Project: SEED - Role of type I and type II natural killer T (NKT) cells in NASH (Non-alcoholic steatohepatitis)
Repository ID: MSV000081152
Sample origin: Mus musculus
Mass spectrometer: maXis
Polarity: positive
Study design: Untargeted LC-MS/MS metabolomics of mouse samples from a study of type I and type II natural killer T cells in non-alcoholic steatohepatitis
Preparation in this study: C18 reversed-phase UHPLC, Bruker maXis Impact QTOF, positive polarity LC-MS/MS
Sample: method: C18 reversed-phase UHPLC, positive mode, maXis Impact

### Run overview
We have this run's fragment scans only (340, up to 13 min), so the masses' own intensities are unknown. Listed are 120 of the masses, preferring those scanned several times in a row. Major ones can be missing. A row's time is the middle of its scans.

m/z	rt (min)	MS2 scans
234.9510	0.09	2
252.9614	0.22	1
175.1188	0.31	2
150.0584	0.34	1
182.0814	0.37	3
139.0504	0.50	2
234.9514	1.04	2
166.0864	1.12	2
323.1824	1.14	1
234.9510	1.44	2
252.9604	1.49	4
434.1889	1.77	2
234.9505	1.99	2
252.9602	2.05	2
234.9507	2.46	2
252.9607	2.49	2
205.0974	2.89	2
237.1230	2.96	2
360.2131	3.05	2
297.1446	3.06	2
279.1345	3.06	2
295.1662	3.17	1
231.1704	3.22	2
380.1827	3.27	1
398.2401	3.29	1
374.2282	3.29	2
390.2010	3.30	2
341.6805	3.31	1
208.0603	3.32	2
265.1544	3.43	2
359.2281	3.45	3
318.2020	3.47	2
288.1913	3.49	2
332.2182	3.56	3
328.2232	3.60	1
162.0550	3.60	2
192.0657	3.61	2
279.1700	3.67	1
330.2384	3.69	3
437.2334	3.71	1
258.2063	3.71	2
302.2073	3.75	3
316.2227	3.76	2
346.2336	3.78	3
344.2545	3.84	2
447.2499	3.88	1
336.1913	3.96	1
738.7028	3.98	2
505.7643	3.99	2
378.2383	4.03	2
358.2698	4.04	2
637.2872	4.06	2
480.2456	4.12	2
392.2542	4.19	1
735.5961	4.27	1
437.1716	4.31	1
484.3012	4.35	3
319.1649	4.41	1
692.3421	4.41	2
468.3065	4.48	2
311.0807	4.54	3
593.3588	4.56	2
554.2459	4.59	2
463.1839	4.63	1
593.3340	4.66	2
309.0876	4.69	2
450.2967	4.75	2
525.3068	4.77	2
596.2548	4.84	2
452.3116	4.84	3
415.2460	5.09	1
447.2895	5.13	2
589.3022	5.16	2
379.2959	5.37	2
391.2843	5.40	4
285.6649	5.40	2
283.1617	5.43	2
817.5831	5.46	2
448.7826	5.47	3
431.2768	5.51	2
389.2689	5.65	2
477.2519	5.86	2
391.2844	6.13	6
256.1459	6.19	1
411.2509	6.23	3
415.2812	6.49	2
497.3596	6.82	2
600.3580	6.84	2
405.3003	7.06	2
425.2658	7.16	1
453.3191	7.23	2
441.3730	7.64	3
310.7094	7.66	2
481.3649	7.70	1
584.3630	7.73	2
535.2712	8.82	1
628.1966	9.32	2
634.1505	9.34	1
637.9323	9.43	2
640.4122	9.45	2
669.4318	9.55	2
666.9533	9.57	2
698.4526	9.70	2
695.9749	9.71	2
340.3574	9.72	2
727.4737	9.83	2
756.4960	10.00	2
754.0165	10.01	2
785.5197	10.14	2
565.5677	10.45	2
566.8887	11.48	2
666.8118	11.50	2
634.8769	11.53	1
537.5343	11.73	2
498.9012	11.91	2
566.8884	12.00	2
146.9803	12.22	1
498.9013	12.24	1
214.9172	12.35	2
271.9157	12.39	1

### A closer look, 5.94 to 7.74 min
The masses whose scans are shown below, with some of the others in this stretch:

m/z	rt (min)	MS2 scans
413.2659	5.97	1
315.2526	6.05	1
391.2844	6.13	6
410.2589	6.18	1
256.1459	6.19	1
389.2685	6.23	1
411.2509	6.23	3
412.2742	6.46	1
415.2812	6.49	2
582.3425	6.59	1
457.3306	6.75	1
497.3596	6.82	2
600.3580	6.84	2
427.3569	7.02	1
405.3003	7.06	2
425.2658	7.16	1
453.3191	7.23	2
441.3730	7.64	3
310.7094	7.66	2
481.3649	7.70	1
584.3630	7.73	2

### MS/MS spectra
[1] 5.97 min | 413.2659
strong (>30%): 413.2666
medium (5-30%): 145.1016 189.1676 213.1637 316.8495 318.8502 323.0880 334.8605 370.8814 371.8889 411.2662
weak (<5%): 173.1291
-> Composition C24H38NaO4+; not identified further. A better scan would help confirm this.

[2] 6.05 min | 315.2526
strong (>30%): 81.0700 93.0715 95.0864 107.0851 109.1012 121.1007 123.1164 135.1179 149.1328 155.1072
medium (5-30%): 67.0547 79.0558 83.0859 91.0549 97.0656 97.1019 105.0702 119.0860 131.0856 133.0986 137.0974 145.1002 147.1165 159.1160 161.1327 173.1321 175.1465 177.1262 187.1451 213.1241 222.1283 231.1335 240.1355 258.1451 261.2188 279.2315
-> Likely formula C18H34O4 ([M+H]+, ion C18H35O4+). Estimated probability 0.85.
Fragment ions:
- 67.0547 = C5H7+
- 81.0700 = C6H9+
- 83.0859 = C6H11+
- 91.0549 = C7H7+
- 95.0864 = C7H11+
- 97.0656 = C6H9O+
- 97.1019 = C7H13+
- 105.0702 = C8H9+
- 107.0851 = C8H11+
- 109.1012 = C8H13+
- 119.0860 = C9H11+
- 121.1007 = C9H13+
- 123.1164 = C9H15+
- 131.0856 = C10H11+
- 135.1179 = C10H15+
- 147.1165 = C11H15+
- 149.1328 = C11H17+
- 155.1072 = C9H15O2+
- 159.1160 = C12H15+
- 161.1327 = C12H17+
- 173.1321 = C13H17+
- 279.2315 = C18H31O2+ loss of 2 H2O
Structure candidates for C18H34O4 [M+H]+, most likely first:
- 18-hydroxy-(9,10)-epoxy-octadecanoate, O=C(O)CCCCCCCC1OC1CCCCCCCCO (11%)
- not listed (89%)

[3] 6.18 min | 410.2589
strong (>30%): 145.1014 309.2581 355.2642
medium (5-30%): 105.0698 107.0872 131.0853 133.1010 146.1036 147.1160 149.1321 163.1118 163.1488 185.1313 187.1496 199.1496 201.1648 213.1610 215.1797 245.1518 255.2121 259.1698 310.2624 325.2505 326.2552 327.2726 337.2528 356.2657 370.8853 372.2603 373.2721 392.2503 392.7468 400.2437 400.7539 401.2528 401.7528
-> Low-mass fragments fit 163.1118 C11H15O+, 145.1014 C11H13+, 133.1010 C10H13+, 131.0853 C10H11+, 105.0698 C8H9+.

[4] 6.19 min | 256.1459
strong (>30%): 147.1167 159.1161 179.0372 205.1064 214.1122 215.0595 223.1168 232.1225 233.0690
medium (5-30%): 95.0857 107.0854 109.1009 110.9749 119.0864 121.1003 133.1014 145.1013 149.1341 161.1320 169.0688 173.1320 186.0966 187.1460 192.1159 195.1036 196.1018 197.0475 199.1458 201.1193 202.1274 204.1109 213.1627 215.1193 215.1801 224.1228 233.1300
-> Low-mass fragments fit 147.1167 C11H15+, 145.1013 C11H13+, 133.1014 C10H13+, 109.1009 C8H13+, 107.0854 C8H11+, 95.0857 C7H11+.

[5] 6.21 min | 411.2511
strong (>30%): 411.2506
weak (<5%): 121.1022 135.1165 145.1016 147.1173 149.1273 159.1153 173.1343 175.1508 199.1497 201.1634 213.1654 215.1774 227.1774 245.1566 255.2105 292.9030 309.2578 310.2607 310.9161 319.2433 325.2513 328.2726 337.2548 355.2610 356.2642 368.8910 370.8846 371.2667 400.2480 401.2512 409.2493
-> Best ion formula, uncertain: C24H36NaO4+. Estimated probability 0.87.
Fragment ions:
- 121.1022 = C9H13+
- 135.1165 = C10H15+
- 145.1016 = C11H13+
- 147.1173 = C11H15+
- 201.1634 = C15H21+
- 255.2105 = C19H27+
- 309.2578 = C23H33+
- 319.2433 = C24H31+
- 325.2513 = C21H34NaO+ loss of C3H2O3
- 355.2610 = C22H36NaO2+ loss of C2O2
- 411.2506 = C24H36NaO4+ precursor
Structure candidates for C24H36O4 [M+Na]+, most likely first:
- 3,12-Diketocholanic acid, CC(CCC(=O)O)C1CCC2C3CCC4CC(=O)CCC4(C)C3CC(=O)C12C (38%)
- 3,7-Diketocholanic acid, CC(CCC(=O)O)C1CCC2C3C(=O)CC4CC(=O)CCC4(C)C3CCC12C (9%)
- not listed (53%)

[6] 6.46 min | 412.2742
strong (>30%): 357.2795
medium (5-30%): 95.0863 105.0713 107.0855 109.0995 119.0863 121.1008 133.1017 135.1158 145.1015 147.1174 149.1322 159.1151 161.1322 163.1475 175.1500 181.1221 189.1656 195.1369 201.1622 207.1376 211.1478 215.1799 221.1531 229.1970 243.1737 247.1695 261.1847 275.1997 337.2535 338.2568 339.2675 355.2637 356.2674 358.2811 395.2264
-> Low-mass fragments fit 161.1322 C12H17+, 149.1322 C11H17+, 147.1174 C11H15+, 145.1015 C11H13+, 133.1017 C10H13+, 107.0855 C8H11+.

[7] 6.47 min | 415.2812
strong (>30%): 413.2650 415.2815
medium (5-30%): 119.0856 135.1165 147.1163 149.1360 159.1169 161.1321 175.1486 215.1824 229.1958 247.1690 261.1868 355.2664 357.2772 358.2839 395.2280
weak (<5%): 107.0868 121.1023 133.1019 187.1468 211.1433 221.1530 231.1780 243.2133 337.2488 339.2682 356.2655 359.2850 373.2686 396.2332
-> Composition C24H40NaO4+; not identified further.

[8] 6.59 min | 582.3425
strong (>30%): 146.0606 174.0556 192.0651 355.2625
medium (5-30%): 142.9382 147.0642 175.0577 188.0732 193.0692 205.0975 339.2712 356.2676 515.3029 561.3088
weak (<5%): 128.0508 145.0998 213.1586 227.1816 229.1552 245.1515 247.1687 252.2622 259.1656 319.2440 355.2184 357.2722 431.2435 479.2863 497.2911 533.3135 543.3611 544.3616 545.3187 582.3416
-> Likely formula C34H47NO7 ([M+H]+, ion C34H48NO7+). A better scan would help confirm this. Estimated probability 0.87.
Fragment ions:
- 146.0606 = C9H8NO+
- 174.0556 = C10H8NO2+
- 192.0651 = C10H10NO3+
- 247.1687 = C16H23O2+
- 355.2625 = C24H35O2+
- 497.2911 = C30H41O6+ loss of C4H7NO
- 582.3416 = C34H48NO7+ precursor
Structure candidates for C34H47NO7 [M+H]+, most likely first:
- CC(CCC(=O)O)C1CCC2C3C(O)CC4CC(OC(=O)CC5C(=O)Nc6ccccc65)CCC4(C)C3CC(O)C12C (in silico) (18%)
- not listed (82%)

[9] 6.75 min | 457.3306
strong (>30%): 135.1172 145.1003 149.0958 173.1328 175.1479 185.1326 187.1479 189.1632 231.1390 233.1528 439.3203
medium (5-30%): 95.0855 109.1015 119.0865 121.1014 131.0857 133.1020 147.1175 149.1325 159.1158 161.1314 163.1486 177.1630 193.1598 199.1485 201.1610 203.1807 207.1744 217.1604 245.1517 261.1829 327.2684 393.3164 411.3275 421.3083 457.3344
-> Likely formula C29H44O4 ([M+H]+, ion C29H45O4+). Estimated probability 0.85.
Fragment ions:
- 95.0855 = C7H11+
- 109.1015 = C8H13+
- 119.0865 = C9H11+
- 121.1014 = C9H13+
- 131.0857 = C10H11+
- 133.1020 = C10H13+
- 135.1172 = C10H15+
- 147.1175 = C11H15+
- 149.0958 = C10H13O+
- 149.1325 = C11H17+
- 163.1486 = C12H19+
- 173.1328 = C13H17+
- 175.1479 = C13H19+
- 177.1630 = C13H21+
- 185.1326 = C14H17+
- 187.1479 = C14H19+
- 189.1632 = C14H21+
- 193.1598 = C13H21O+
- 199.1485 = C15H19+
- 207.1744 = C14H23O+
- 231.1390 = C15H19O2+
- 327.2684 = C23H35O+
- 393.3164 = C28H41O+ loss of CH2O2 + H2O
- 439.3203 = C29H43O3+ loss of H2O
- 457.3344 = C29H45O4+ precursor
Structure candidates for C29H44O4 [M+H]+, most likely first:
- 30-Norhederagenin, C=C1CCC2(C(=O)O)CCC3(C)C(=CCC4C5(C)CCC(O)C(C)(CO)C5CCC43C)C2C1 (11%)
- CC(C)=CCCC1=C2C(CC3(C)C2CC(O)C2C4(C)CCC(O)C(C)C4CCC23C)OC1=O (4%)
- not listed (85%)

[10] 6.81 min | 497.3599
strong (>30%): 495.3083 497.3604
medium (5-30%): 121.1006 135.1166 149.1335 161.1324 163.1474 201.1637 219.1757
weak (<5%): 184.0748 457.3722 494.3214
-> Best ion formula, uncertain: C30H50NaO4+. A better scan would help confirm this.

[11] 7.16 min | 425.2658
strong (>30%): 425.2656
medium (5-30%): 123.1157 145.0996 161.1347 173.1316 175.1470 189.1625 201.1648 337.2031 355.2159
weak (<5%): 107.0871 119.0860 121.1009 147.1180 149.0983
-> Best ion formula, uncertain: C25H38NaO4+. A better scan would help confirm this.

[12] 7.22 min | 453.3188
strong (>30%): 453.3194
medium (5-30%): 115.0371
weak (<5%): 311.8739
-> Likely formula C24H46O6 ([M+Na]+, ion C24H46NaO6+). A better scan would help confirm this. Estimated probability 0.88.
Fragment ions:
- 115.0371 = C3H8NaO3+
- 453.3194 = C24H46NaO6+ precursor

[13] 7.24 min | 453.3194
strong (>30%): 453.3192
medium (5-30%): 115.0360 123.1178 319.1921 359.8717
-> Best ion formula, uncertain: C24H46NaO6+. Estimated probability 0.51.
Fragment ions:
- 115.0360 = C3H8NaO3+
- 123.1178 = C9H15+
- 453.3192 = C24H46NaO6+ precursor
Structure candidates for C24H46O6 [M+Na]+, most likely first:
- Sorbitan stearate, CCCCCCCCCCCCCCCCCC(=O)OCC(O)C1OCC(O)C1O (27%)
- not listed (73%)

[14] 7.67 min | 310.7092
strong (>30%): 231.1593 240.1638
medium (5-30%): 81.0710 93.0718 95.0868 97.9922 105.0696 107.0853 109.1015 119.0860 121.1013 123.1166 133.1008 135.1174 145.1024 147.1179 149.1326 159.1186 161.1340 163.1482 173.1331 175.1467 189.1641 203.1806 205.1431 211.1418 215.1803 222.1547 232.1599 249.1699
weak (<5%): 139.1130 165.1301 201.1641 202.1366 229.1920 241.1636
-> Low-mass fragments fit 109.1015 C8H13+, 107.0853 C8H11+, 105.0696 C8H9+.

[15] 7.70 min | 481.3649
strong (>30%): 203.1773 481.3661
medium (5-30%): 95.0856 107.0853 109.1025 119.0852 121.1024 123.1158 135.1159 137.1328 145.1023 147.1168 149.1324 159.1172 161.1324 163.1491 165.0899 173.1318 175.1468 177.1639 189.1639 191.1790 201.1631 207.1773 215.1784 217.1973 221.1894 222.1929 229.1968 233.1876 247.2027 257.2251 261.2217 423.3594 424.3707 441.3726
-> Likely formula C30H50O3 ([M+Na]+, ion C30H50NaO3+). Estimated probability 0.86.
Fragment ions:
- 95.0856 = C7H11+
- 107.0853 = C8H11+
- 119.0852 = C9H11+
- 137.1328 = C10H17+
- 147.1168 = C11H15+
- 149.1324 = C11H17+
- 159.1172 = C12H15+
- 161.1324 = C12H17+
- 163.1491 = C12H19+
- 173.1318 = C13H17+
- 177.1639 = C13H21+
- 189.1639 = C14H21+
- 191.1790 = C14H23+
- 201.1631 = C15H21+
- 221.1894 = C15H25O+
- 233.1876 = C14H26NaO+
- 247.2027 = C15H28NaO+
- 261.2217 = C18H29O+
- 423.3594 = C28H48NaO+ loss of C2H2O2
- 424.3707 = C30H48O+•
- 441.3726 = C30H49O2+ loss of HNaO
- 481.3661 = C30H50NaO3+ precursor

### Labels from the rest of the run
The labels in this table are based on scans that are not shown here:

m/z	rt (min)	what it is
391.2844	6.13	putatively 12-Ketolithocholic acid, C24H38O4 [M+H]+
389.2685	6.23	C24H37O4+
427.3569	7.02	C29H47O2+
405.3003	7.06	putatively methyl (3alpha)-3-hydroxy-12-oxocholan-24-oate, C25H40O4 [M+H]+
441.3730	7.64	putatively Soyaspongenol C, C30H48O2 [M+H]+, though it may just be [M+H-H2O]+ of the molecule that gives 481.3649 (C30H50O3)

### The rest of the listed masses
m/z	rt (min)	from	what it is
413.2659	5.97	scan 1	probably C24H38NaO4+
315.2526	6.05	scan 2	probably C18H34O4 [M+H]+
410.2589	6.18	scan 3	unknown
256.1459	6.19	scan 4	unknown
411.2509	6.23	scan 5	tentatively C24H36NaO4+
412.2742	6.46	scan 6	unknown
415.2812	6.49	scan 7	probably C24H40NaO4+
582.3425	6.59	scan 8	probably C34H47NO7 [M+H]+
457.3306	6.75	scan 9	probably C29H44O4 [M+H]+
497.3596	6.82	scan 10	tentatively C30H50NaO4+
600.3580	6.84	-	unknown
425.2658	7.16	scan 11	tentatively C25H38NaO4+
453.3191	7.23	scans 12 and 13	probably C24H46O6 [M+Na]+
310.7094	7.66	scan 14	unknown
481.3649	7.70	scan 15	probably C30H50O3 [M+Na]+
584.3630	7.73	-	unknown